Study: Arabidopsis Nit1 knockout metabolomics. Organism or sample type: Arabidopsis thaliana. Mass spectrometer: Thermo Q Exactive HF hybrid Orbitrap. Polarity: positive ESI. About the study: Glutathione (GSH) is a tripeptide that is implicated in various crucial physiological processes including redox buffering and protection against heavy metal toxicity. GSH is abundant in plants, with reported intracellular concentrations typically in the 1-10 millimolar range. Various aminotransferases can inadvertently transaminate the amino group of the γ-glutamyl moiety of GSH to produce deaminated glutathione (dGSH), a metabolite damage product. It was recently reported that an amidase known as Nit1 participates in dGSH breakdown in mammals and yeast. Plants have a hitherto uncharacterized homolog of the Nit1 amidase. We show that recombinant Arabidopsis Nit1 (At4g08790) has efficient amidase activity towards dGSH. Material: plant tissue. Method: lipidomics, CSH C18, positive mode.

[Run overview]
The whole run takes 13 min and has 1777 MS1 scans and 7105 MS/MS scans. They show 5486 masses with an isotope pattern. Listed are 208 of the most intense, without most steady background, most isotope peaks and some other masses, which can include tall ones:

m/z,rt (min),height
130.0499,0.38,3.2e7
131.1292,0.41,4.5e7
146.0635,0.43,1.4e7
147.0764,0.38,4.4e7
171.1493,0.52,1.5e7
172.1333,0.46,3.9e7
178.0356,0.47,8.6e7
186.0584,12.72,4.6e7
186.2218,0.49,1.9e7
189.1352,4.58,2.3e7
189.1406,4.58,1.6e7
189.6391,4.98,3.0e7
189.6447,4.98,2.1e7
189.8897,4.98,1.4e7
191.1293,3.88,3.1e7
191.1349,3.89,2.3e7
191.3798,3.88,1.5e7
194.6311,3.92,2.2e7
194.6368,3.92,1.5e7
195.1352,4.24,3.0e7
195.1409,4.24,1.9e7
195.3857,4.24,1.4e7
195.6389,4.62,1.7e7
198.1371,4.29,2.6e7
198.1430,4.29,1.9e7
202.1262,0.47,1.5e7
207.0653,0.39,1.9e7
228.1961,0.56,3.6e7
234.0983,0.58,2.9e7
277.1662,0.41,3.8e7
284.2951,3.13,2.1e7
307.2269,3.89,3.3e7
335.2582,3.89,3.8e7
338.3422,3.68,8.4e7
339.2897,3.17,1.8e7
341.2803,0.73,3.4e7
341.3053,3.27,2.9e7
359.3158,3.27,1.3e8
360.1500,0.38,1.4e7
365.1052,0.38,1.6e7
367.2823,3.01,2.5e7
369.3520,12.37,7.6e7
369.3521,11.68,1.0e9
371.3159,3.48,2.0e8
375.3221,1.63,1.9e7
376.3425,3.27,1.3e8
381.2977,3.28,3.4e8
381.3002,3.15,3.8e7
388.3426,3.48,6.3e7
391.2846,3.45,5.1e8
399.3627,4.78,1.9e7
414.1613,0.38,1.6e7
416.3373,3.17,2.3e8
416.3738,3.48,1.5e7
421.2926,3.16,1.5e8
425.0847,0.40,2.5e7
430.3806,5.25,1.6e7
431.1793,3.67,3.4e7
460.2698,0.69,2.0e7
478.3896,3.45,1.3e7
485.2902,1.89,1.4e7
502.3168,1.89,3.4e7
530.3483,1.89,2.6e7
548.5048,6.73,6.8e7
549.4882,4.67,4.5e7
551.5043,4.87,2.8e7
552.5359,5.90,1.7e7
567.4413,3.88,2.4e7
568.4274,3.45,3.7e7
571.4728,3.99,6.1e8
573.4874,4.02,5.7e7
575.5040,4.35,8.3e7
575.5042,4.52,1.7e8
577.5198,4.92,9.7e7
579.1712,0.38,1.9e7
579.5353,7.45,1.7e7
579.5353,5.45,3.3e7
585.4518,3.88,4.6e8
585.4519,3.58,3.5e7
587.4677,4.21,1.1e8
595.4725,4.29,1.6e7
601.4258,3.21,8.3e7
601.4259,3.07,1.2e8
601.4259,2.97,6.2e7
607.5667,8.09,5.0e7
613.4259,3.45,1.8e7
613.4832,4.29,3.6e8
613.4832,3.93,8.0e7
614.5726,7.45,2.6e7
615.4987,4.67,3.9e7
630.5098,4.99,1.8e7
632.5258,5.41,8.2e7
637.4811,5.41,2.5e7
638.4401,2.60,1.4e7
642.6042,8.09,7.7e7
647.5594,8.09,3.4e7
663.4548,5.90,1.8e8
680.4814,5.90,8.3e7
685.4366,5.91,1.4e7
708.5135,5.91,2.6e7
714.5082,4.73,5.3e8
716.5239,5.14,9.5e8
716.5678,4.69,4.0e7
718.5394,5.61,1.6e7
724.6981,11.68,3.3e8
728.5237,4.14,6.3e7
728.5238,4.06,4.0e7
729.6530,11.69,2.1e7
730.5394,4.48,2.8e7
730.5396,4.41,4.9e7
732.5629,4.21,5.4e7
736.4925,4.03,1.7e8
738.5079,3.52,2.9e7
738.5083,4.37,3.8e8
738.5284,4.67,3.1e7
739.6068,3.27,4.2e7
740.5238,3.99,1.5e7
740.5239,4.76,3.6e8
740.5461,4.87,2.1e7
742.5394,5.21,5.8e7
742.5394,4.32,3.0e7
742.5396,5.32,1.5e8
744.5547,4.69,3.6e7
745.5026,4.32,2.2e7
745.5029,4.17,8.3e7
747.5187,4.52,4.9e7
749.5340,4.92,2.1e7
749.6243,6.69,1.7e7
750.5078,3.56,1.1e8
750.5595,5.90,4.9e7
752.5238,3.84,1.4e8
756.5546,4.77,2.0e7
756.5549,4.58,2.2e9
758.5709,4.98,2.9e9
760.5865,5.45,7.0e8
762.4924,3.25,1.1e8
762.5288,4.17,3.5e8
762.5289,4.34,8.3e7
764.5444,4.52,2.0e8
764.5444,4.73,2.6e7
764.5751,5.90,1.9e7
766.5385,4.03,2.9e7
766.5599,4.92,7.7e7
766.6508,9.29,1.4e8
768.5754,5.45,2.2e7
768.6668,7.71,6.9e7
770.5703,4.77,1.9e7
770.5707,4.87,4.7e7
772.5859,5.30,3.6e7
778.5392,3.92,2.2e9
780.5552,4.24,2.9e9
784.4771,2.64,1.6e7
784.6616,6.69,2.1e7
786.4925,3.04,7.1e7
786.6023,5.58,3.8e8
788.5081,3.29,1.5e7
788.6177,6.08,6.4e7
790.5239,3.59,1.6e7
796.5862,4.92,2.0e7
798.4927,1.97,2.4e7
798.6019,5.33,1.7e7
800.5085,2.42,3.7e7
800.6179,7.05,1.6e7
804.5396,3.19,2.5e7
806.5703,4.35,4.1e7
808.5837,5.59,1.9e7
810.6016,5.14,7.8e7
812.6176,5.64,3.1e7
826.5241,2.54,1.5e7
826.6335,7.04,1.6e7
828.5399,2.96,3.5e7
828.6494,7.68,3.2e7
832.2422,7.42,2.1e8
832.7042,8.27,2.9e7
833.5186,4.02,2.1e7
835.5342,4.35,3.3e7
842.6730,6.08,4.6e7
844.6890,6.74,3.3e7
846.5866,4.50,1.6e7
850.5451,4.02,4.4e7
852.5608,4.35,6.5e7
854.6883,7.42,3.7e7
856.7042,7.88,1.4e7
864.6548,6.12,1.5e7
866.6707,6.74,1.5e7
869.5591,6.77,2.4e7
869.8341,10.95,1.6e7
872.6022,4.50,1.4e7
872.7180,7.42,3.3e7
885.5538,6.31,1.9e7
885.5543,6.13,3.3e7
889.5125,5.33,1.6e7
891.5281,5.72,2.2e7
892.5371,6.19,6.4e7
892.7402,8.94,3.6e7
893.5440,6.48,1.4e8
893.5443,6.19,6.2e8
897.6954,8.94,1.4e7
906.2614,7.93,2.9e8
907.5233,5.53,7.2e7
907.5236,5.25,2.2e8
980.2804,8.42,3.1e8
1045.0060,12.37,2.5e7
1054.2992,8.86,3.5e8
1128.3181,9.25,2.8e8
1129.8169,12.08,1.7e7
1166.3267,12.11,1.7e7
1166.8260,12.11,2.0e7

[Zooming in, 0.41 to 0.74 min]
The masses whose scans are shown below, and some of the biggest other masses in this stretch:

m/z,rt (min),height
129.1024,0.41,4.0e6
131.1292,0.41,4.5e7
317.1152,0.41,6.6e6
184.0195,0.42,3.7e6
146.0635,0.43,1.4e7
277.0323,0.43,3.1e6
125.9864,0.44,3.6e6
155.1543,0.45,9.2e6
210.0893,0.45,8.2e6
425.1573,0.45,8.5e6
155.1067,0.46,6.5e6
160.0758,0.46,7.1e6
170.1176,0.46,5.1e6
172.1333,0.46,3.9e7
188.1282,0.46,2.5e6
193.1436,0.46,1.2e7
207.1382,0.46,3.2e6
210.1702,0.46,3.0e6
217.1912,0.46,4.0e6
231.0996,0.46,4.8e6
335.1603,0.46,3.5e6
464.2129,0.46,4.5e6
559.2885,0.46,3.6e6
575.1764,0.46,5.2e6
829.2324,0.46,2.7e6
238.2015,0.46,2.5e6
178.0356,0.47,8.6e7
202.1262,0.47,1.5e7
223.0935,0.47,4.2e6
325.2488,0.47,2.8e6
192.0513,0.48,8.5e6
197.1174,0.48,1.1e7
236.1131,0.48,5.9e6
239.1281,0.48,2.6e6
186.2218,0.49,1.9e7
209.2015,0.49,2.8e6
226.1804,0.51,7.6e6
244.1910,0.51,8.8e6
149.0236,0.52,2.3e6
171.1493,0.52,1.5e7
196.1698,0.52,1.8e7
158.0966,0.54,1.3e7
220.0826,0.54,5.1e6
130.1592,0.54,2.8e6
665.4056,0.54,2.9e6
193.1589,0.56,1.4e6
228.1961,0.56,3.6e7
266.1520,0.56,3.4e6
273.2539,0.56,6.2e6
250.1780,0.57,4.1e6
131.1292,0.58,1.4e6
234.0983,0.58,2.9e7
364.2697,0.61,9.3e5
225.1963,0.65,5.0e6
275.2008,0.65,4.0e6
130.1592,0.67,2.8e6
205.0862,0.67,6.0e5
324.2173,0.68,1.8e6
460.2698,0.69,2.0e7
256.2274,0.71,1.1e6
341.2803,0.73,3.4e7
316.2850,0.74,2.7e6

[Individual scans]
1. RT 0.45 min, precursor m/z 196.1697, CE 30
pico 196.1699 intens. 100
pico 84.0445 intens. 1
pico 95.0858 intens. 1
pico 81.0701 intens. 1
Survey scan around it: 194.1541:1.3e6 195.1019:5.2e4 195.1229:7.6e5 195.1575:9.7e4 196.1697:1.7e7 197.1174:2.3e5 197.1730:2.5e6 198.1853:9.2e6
The ion is C12H22NO+. (p = 1.00).
Fragment ions:
81.0701: C6H9+ loss of C6H13NO
84.0445: C4H6NO+ loss of C8H16
95.0858: C7H11+ loss of C5H11NO
196.1699: C12H22NO+ (precursor)

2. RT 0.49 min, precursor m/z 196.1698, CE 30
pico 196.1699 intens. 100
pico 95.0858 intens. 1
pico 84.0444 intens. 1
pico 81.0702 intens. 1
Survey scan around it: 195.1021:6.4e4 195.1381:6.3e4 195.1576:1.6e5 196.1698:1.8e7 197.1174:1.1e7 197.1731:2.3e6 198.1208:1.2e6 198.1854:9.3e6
The ion is C12H22NO+. (p = 1.00).
Fragment ions:
81.0702: C6H9+ loss of C6H13NO
84.0444: C4H6NO+ loss of C8H16
95.0858: C7H11+ loss of C5H11NO
196.1699: C12H22NO+ (precursor)

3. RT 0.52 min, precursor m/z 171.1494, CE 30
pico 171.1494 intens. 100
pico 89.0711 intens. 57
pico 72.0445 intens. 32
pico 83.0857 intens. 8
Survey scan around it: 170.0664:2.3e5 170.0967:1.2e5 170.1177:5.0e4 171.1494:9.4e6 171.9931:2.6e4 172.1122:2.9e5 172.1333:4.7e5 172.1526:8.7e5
Ion C9H19N2O+, likely [M+H]+ of C9H18N2O; structure open. (p = 0.90).
Fragment ions:
72.0445: C3H6NO+ loss of C6H13N
83.0857: C6H11+ loss of C3H8N2O
89.0711: C3H9N2O+ loss of C6H10
171.1494: C9H19N2O+ (precursor)
Chance of each structure for C9H18N2O [M+H]+:
28% 3-Cyclohexyl-1,1-dimethylurea, CN(C)C(=O)NC1CCCCC1
72% none of these

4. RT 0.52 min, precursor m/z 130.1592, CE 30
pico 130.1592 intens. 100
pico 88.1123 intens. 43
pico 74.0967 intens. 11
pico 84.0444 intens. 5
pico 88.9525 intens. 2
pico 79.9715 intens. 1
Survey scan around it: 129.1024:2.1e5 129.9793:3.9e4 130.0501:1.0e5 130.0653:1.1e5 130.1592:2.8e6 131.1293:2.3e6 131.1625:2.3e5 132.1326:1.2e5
The ion is C8H20N+. (p = 1.00). Class: Organonitrogen compounds. Possibly formed in the source.
Fragment ions:
74.0967: C4H12N+ loss of C4H8
88.1123: C5H14N+ loss of C3H6
130.1592: C8H20N+ (precursor)

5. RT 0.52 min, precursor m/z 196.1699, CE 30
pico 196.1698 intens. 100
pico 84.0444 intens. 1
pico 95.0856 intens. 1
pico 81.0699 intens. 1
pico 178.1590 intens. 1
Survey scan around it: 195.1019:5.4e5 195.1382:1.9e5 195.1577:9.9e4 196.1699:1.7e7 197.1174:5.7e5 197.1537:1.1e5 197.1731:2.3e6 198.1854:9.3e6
The ion is C12H22NO+. (p = 0.99).
Fragment ions:
81.0699: C6H9+ loss of C6H13NO
84.0444: C4H6NO+ loss of C8H16
95.0856: C7H11+ loss of C5H11NO
178.1590: C12H20N+ loss of H2O
196.1698: C12H22NO+ (precursor)

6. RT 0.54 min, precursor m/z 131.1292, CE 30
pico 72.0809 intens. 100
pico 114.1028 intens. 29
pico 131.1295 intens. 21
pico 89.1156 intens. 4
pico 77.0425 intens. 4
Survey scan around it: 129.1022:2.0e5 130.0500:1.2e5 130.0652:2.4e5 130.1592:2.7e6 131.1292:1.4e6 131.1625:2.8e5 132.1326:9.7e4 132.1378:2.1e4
C5H14N4, seen as [M+H]+; assigned to Agmatine, N=C(N)NCCCCN. (p = 0.90). Class: Organonitrogen compounds.
Fragment ions:
72.0809: C4H10N+ from *CCCCN
114.1028: C5H12N3+ loss of NH3
131.1295: C5H15N4+ (precursor)
Chance of each structure for C5H14N4 [M+H]+:
90% Agmatine, N=C(N)NCCCCN
10% none of these

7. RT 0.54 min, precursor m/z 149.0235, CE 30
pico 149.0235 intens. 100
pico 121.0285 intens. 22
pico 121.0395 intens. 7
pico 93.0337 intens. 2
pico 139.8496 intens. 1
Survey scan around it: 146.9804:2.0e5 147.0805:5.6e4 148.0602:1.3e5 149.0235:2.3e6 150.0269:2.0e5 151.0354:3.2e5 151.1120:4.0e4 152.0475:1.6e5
The ion is C8H5O3+. Possibly formed in the source. (p = 1.00).
Fragment ions:
93.0337: C6H5O+ loss of C2O2
121.0285: C7H5O2+ loss of CO
149.0235: C8H5O3+ (precursor)

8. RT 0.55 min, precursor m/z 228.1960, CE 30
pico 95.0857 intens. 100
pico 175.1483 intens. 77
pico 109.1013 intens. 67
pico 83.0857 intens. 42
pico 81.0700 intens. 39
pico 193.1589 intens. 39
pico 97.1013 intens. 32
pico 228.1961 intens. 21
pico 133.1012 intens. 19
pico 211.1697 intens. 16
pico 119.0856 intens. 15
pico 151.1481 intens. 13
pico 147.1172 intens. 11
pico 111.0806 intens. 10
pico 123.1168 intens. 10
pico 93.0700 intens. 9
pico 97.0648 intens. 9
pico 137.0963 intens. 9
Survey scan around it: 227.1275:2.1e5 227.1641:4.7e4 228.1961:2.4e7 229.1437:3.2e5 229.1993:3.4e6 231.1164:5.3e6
The ion is C13H26NO2+. (p = 1.00). Class: Fatty Acyls.
Fragment ions:
81.0700: C6H9+ loss of C7H17NO2
83.0857: C6H11+ loss of C7H15NO2
93.0700: C7H9+
95.0857: C7H11+ loss of C6H15NO2
97.0648: C6H9O+ loss of C7H17NO
97.1013: C7H13+ loss of C6H13NO2
109.1013: C8H13+ loss of C5H13NO2
111.0806: C7H11O+ loss of C6H15NO
119.0856: C9H11+
123.1168: C9H15+ loss of C4H11NO2
133.1012: C10H13+
147.1172: C11H15+
151.1481: C11H19+ loss of C2H7NO2
175.1483: C13H19+ loss of 2 H2O + NH3
193.1589: C13H21O+ loss of H2O + NH3
211.1697: C13H23O2+ loss of NH3
228.1961: C13H26NO2+ (precursor)

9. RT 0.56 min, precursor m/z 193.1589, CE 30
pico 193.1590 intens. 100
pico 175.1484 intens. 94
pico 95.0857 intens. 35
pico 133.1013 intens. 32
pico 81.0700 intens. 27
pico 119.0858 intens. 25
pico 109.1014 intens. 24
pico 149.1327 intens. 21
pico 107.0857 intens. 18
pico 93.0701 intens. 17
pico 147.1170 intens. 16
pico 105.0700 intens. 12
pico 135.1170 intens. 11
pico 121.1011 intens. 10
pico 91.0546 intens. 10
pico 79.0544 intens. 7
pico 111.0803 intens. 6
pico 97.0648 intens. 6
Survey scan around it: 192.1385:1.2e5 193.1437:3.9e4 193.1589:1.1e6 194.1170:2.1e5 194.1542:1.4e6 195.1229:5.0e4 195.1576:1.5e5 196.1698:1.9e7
Elutes with scan 8, which has this ion among its fragments, so it may be a piece formed before the scan. From this scan alone: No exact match. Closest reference: 12-Hydroxy lauric acid, O=C(O)CCCCCCCCCCCO ([M+H-2H2O]+ 181.1587), shifted by +12.0000 (+C). 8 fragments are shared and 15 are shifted. Ion formula C13H21O+. The scaffold is a hypothesis.
Fragment ions:
79.0544: C6H7+ loss of C7H14O
81.0700: C6H9+ loss of C7H12O
91.0546: C7H7+ loss of C6H14O
93.0701: C7H9+ loss of C6H12O
95.0857: C7H11+ loss of C6H10O
97.0648: C6H9O+ loss of C7H12
105.0700: C8H9+ loss of C5H12O
107.0857: C8H11+ loss of C5H10O
109.1014: C8H13+ loss of C5H8O
111.0803: C7H11O+ loss of C6H10
119.0858: C9H11+ loss of C4H10O
121.1011: C9H13+ loss of C4H8O
133.1013: C10H13+ loss of C3H8O
135.1170: C10H15+ loss of C3H6O
147.1170: C11H15+ loss of C2H6O
149.1327: C11H17+ loss of C2H4O
175.1484: C13H19+ loss of H2O
193.1590: C13H21O+ (precursor)

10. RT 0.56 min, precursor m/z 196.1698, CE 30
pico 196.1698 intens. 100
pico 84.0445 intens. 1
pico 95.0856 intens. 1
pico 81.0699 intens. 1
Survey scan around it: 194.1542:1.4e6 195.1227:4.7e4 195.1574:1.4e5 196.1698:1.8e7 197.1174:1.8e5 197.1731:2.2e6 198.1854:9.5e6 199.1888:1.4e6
The ion is C12H22NO+. (p = 1.00).
Fragment ions:
81.0699: C6H9+ loss of C6H13NO
84.0445: C4H6NO+ loss of C8H16
95.0856: C7H11+ loss of C5H11NO
196.1698: C12H22NO+ (precursor)

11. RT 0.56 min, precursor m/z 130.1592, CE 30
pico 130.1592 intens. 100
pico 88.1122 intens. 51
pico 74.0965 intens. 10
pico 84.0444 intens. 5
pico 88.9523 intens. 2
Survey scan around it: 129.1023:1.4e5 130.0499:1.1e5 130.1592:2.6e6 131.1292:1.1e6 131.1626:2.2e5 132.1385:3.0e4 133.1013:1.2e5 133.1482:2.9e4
The ion is C8H20N+. (p = 1.00). Class: Organonitrogen compounds.
Fragment ions:
74.0965: C4H12N+ loss of C4H8
88.1122: C5H14N+ loss of C3H6
130.1592: C8H20N+ (precursor)

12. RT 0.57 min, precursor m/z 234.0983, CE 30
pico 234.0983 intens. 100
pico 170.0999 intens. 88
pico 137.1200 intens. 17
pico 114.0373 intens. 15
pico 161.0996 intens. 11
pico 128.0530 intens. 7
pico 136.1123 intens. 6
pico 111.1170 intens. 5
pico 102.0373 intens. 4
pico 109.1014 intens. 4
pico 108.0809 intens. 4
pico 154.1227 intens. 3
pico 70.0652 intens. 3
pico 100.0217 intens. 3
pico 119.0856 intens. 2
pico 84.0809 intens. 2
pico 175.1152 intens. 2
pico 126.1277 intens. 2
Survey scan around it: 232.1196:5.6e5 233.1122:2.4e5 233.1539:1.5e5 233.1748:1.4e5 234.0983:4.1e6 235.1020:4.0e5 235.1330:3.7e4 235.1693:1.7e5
Formula C10H19NOS2, ion [M+H]+. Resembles 1-isothiocyanato-8-methanesulfinyloctane (CS(=O)CCCCCCCCN=C=S) but not peak for peak; possibly an isomer.
Fragment ions:
114.0373: C5H8NS+ loss of C5H12OS
119.0856: C9H11+
126.1277: C8H16N+ loss of C2H4OS2
128.0530: C6H10NS+ loss of C4H10OS
136.1123: C9H14N+
161.0996: C8H17OS+ loss of C2H3NS
170.0999: C9H16NS+ loss of CH4OS
175.1152: C9H19OS+ loss of CHNS
234.0983: C10H20NOS2+ (precursor)

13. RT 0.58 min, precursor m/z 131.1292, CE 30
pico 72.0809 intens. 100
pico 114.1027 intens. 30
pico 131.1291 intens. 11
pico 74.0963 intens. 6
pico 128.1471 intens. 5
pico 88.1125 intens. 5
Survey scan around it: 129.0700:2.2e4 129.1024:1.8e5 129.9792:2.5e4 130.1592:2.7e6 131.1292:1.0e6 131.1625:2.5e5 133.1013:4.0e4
C5H14N4, seen as [M+H]+; assigned to Agmatine, N=C(N)NCCCCN. (p = 0.91). Class: Organonitrogen compounds.
Fragment ions:
72.0809: C4H10N+ from *CCCCN
74.0963: C4H12N+ from *CCCCN
114.1027: C5H12N3+ loss of NH3
131.1291: C5H15N4+ (precursor)
Chance of each structure for C5H14N4 [M+H]+:
91% Agmatine, N=C(N)NCCCCN
9% none of these

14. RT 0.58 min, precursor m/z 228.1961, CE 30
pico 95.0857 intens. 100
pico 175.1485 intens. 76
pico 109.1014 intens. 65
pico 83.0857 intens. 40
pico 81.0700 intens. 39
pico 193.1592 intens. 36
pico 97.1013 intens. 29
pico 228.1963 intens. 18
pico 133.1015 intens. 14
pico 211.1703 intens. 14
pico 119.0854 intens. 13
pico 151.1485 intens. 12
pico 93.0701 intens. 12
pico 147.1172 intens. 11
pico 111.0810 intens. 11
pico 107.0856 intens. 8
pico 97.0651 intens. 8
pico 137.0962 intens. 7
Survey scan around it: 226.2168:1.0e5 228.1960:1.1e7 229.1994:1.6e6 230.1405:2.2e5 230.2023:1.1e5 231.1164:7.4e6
The ion is C13H26NO2+. (p = 1.00).
Fragment ions:
81.0700: C6H9+ loss of C7H17NO2
83.0857: C6H11+ loss of C7H15NO2
93.0701: C7H9+
95.0857: C7H11+ loss of C6H15NO2
97.0651: C6H9O+ loss of C7H17NO
97.1013: C7H13+ loss of C6H13NO2
107.0856: C8H11+
109.1014: C8H13+ loss of C5H13NO2
111.0810: C7H11O+ loss of C6H15NO
119.0854: C9H11+
133.1015: C10H13+
147.1172: C11H15+
151.1485: C11H19+ loss of C2H7NO2
175.1485: C13H19+ loss of 2 H2O + NH3
193.1592: C13H21O+ loss of H2O + NH3
211.1703: C13H23O2+ loss of NH3
228.1963: C13H26NO2+ (precursor)

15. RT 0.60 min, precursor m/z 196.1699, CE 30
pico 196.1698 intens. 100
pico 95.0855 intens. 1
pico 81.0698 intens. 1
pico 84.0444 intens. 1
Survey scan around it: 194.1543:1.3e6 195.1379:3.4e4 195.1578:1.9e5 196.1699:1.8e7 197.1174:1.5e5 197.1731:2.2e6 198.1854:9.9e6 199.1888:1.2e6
The ion is C12H22NO+. (p = 1.00).
Fragment ions:
81.0698: C6H9+ loss of C6H13NO
84.0444: C4H6NO+ loss of C8H16
95.0855: C7H11+ loss of C5H11NO
196.1698: C12H22NO+ (precursor)

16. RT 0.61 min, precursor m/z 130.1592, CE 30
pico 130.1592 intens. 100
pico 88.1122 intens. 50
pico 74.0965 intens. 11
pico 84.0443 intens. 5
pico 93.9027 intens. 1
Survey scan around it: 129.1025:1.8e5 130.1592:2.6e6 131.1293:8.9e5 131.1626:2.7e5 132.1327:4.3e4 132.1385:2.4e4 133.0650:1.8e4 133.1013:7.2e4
The ion is C8H20N+. (p = 1.00). Class: Organonitrogen compounds.
Fragment ions:
74.0965: C4H12N+ loss of C4H8
88.1122: C5H14N+ loss of C3H6
130.1592: C8H20N+ (precursor)

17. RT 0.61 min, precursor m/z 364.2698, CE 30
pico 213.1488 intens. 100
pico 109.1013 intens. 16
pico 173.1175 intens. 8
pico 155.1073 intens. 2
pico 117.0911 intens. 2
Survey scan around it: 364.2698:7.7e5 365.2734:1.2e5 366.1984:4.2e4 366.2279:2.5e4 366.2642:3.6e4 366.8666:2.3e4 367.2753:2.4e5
Small ions: 173.1175 C9H17O3+, 109.1013 C8H13+. Formula candidates: C18H38NO6+, score 0.37.

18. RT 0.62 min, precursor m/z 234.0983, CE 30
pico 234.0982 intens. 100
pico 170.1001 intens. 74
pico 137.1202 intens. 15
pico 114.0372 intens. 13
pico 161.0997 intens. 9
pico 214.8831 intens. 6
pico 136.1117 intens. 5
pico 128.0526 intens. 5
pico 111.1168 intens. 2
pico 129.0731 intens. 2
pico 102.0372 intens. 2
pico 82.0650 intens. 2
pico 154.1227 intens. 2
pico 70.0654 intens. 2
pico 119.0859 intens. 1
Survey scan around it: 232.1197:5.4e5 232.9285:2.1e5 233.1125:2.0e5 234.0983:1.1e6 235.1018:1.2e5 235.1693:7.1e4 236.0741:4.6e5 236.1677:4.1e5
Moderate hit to 1-isothiocyanato-8-methanesulfinyloctane, CS(=O)CCCCCCCCN=C=S; C10H19NOS2 as [M+H]+. The formula is firmer than the structure.
Fragment ions:
114.0372: C5H8NS+ loss of C5H12OS
119.0859: C9H11+
128.0526: C6H10NS+ loss of C4H10OS
136.1117: C9H14N+
161.0997: C8H17OS+ loss of C2H3NS
170.1001: C9H16NS+ loss of CH4OS
234.0982: C10H20NOS2+ (precursor)

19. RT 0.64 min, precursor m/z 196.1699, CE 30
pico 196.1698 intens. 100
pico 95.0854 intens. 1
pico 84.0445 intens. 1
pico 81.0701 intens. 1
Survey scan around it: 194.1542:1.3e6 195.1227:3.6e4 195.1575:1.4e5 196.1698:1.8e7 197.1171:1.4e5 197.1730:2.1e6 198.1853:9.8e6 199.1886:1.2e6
The ion is C12H22NO+. (p = 1.00).
Fragment ions:
81.0701: C6H9+ loss of C6H13NO
84.0445: C4H6NO+ loss of C8H16
95.0854: C7H11+ loss of C5H11NO
196.1698: C12H22NO+ (precursor)

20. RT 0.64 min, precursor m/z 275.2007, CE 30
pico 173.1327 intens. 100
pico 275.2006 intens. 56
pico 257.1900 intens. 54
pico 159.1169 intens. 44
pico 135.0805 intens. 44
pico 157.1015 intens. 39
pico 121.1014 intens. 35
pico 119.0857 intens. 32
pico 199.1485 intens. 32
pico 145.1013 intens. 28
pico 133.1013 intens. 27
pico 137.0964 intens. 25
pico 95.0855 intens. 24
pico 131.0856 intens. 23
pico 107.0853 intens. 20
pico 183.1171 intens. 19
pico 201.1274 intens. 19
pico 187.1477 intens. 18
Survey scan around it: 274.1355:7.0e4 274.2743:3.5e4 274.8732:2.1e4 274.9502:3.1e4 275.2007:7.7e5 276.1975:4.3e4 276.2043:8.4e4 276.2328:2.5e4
The ion is C18H27O2+. (p = 1.00). Class: Prenol lipids.
Fragment ions:
95.0855: C7H11+ loss of C11H16O2
107.0853: C8H11+ loss of C10H16O2
119.0857: C9H11+ loss of C9H16O2
121.1014: C9H13+ loss of C9H14O2
131.0856: C10H11+ loss of C8H16O2
133.1013: C10H13+ loss of C8H14O2
135.0805: C9H11O+ loss of C9H16O
137.0964: C9H13O+ loss of C9H14O
145.1013: C11H13+ loss of C7H14O2
157.1015: C12H13+ loss of C6H14O2
159.1169: C12H15+ loss of C6H12O2
173.1327: C13H17+ loss of C5H10O2
187.1477: C14H19+ loss of C4H8O2
199.1485: C15H19+ loss of C3H8O2
201.1274: C14H17O+ loss of C4H10O
257.1900: C18H25O+ loss of H2O
275.2006: C18H27O2+ (precursor)

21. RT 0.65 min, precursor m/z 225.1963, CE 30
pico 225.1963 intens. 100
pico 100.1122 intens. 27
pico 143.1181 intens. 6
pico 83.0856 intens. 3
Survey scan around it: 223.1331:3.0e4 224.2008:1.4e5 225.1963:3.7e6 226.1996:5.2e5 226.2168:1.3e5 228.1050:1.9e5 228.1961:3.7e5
C13H24N2O, seen as [M+H]+; assigned to Dicyclohexylurea, O=C(NC1CCCCC1)NC1CCCCC1. (p = 0.98). Class: Organic carbonic acids and derivatives.
Fragment ions:
83.0856: C6H11+ from *C1CCCCC1
100.1122: C6H14N+ from *NC1CCCCC1
143.1181: C7H15N2O+ from *NC(=O)NC1CCCCC1
225.1963: C13H25N2O+ (precursor)
Chance of each structure for C13H24N2O [M+H]+:
98% Dicyclohexylurea, O=C(NC1CCCCC1)NC1CCCCC1
2% none of these

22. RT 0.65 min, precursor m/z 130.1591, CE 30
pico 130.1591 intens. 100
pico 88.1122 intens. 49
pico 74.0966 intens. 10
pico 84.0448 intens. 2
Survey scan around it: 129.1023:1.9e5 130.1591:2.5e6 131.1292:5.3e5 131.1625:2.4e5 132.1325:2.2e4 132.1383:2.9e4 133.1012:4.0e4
The ion is C8H20N+. (p = 1.00). Class: Organonitrogen compounds.
Fragment ions:
74.0966: C4H12N+ loss of C4H8
88.1122: C5H14N+ loss of C3H6
130.1591: C8H20N+ (precursor)

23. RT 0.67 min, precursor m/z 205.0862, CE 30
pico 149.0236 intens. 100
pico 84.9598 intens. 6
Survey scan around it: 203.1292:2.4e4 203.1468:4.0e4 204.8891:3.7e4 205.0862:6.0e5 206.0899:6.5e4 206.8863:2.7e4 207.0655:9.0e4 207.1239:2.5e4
The ion is C12H13O3+. Possibly formed in the source. (p = 1.00).
Fragment ions:
149.0236: C8H5O3+ loss of C4H8

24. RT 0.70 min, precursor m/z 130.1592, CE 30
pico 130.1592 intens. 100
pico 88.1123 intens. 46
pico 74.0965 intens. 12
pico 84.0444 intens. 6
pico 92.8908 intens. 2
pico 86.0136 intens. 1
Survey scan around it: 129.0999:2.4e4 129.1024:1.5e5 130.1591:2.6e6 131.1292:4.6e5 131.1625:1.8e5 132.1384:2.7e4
The ion is C8H20N+. (p = 1.00). Class: Organonitrogen compounds.
Fragment ions:
74.0965: C4H12N+ loss of C4H8
88.1123: C5H14N+ loss of C3H6
130.1592: C8H20N+ (precursor)

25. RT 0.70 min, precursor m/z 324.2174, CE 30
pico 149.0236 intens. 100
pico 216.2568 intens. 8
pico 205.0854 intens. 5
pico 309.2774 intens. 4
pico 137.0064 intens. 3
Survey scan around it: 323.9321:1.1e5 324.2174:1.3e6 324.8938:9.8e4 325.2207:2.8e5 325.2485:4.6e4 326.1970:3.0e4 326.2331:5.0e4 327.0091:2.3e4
The ion is C18H30NO4+. (p = 0.92). Class: Benzene and substituted derivatives.
Fragment ions:
149.0236: C8H5O3+
Chance of each structure for C18H26O4 [M+NH4]+:
10% Dipentyl phthalate, CCCCCOC(=O)c1ccccc1C(=O)OCCCCC
90% none of these

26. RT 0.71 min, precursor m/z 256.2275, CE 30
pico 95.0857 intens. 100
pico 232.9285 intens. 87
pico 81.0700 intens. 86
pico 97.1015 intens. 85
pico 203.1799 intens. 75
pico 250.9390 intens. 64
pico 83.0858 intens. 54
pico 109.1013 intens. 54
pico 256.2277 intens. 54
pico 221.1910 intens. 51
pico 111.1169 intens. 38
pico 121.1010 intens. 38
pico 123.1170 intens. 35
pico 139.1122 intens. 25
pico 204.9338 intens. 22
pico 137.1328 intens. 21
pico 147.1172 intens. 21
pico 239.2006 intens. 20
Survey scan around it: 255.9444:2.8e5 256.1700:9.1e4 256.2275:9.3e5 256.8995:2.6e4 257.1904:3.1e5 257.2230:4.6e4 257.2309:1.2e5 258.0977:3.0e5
Ion C15H30NO2+, likely [M+NH4]+ of C15H26O2; structure open. (p = 0.91).
Fragment ions:
81.0700: C6H9+ loss of C9H21NO2
83.0858: C6H11+ loss of C9H19NO2
95.0857: C7H11+ loss of C8H19NO2
97.1015: C7H13+ loss of C8H17NO2
109.1013: C8H13+ loss of C7H17NO2
111.1169: C8H15+ loss of C7H15NO2
121.1010: C9H13+
123.1170: C9H15+ loss of C6H15NO2
137.1328: C10H17+ loss of C5H13NO2
139.1122: C9H15O+ loss of C6H15NO
203.1799: C15H23+ loss of 2 H2O + NH3
221.1910: C15H25O+ loss of H2O + NH3
239.2006: C15H27O2+ loss of NH3
256.2277: C15H30NO2+ (precursor)

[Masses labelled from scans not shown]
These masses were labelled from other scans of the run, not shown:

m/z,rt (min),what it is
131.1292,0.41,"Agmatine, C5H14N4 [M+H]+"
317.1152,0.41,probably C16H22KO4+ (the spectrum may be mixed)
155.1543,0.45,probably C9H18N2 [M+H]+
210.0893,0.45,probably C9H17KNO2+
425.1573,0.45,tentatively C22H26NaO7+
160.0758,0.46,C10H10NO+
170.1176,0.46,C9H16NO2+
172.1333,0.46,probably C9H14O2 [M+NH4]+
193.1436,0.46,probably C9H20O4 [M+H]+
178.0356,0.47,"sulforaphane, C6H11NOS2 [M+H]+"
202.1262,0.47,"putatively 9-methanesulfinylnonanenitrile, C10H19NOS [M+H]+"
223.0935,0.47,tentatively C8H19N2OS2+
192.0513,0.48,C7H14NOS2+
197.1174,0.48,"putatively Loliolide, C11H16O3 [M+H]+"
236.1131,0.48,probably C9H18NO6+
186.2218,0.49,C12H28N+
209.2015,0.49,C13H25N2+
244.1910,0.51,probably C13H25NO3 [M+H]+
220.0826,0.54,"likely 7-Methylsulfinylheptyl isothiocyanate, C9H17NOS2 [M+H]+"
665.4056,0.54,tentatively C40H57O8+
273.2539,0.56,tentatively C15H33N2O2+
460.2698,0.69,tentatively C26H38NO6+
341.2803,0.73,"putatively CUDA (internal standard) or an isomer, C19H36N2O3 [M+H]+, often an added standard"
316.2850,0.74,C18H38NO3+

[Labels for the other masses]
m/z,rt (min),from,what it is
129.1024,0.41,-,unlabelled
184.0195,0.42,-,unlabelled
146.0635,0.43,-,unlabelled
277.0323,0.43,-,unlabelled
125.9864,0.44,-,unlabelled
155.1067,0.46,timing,probably [M+H]+ of the molecule that gives 172.1333 (C9H14O2)
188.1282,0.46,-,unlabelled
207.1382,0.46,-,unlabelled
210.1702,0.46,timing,probably [M+NH4]+ of the molecule that gives 193.1436 (C9H20O4)
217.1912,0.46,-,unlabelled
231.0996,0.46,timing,probably [M+K]+ of the molecule that gives 193.1436 (C9H20O4)
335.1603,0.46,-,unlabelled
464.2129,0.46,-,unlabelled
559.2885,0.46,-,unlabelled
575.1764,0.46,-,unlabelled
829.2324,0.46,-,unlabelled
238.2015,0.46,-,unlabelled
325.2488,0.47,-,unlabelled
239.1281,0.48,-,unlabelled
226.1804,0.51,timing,probably [M+H-H2O]+ of the molecule that gives 244.1910 (C13H25NO3)
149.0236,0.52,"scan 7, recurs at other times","C8H5O3+ (perhaps background, or a peak's tail)"
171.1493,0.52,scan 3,probably C9H18N2O [M+H]+
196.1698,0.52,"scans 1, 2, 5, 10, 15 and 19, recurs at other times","C12H22NO+ (perhaps background, or a peak's tail)"
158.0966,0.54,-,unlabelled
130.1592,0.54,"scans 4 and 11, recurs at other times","C8H20N+ (perhaps background, or a peak's tail)"
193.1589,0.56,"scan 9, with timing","C13H21O+, probably an in-source fragment of the molecule that gives 228.1961 (C13H25NO2)"
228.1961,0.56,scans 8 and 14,"C13H26NO2+, which with 250.1780, 266.1520 and 193.1589 fits [M+H]+ of C13H25NO2"
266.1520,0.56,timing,probably [M+K]+ of the molecule that gives 228.1961 (C13H25NO2)
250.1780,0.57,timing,probably [M+Na]+ of the molecule that gives 228.1961 (C13H25NO2)
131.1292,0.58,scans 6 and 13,"Agmatine, C5H14N4 [M+H]+"
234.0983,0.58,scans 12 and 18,"tentatively 1-isothiocyanato-8-methanesulfinyloctane or an isomer, C10H19NOS2 [M+H]+"
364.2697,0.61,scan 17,unlabelled
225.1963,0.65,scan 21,"Dicyclohexylurea, C13H24N2O [M+H]+, usually a lab contaminant"
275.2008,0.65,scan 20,C18H27O2+
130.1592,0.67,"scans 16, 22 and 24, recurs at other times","C8H20N+ (perhaps background, or a peak's tail)"
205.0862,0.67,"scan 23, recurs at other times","C12H13O3+ (perhaps background, or a peak's tail)"
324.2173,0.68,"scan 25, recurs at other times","C18H30NO4+ (perhaps background, or a peak's tail)"
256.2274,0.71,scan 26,probably C15H26O2 [M+NH4]+

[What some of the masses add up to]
- At 0.46 min, 2 masses probably come from one molecule, C9H14O2: 172.1333 [M+NH4]+ and 155.1067 [M+H]+.
- At 0.46 min, 3 masses probably come from one molecule, C9H20O4: 193.1436 [M+H]+, 210.1702 [M+NH4]+ and 231.0996 [M+K]+.
- At 0.51 min, 2 masses probably come from one molecule, C13H25NO3: 244.1910 [M+H]+ and 226.1804 [M+H-H2O]+.
- At 0.56 min, 4 masses probably come from one molecule, C13H25NO2: 228.1961 [M+H]+, 250.1780 [M+Na]+, 266.1520 [M+K]+ and 193.1589 fragment.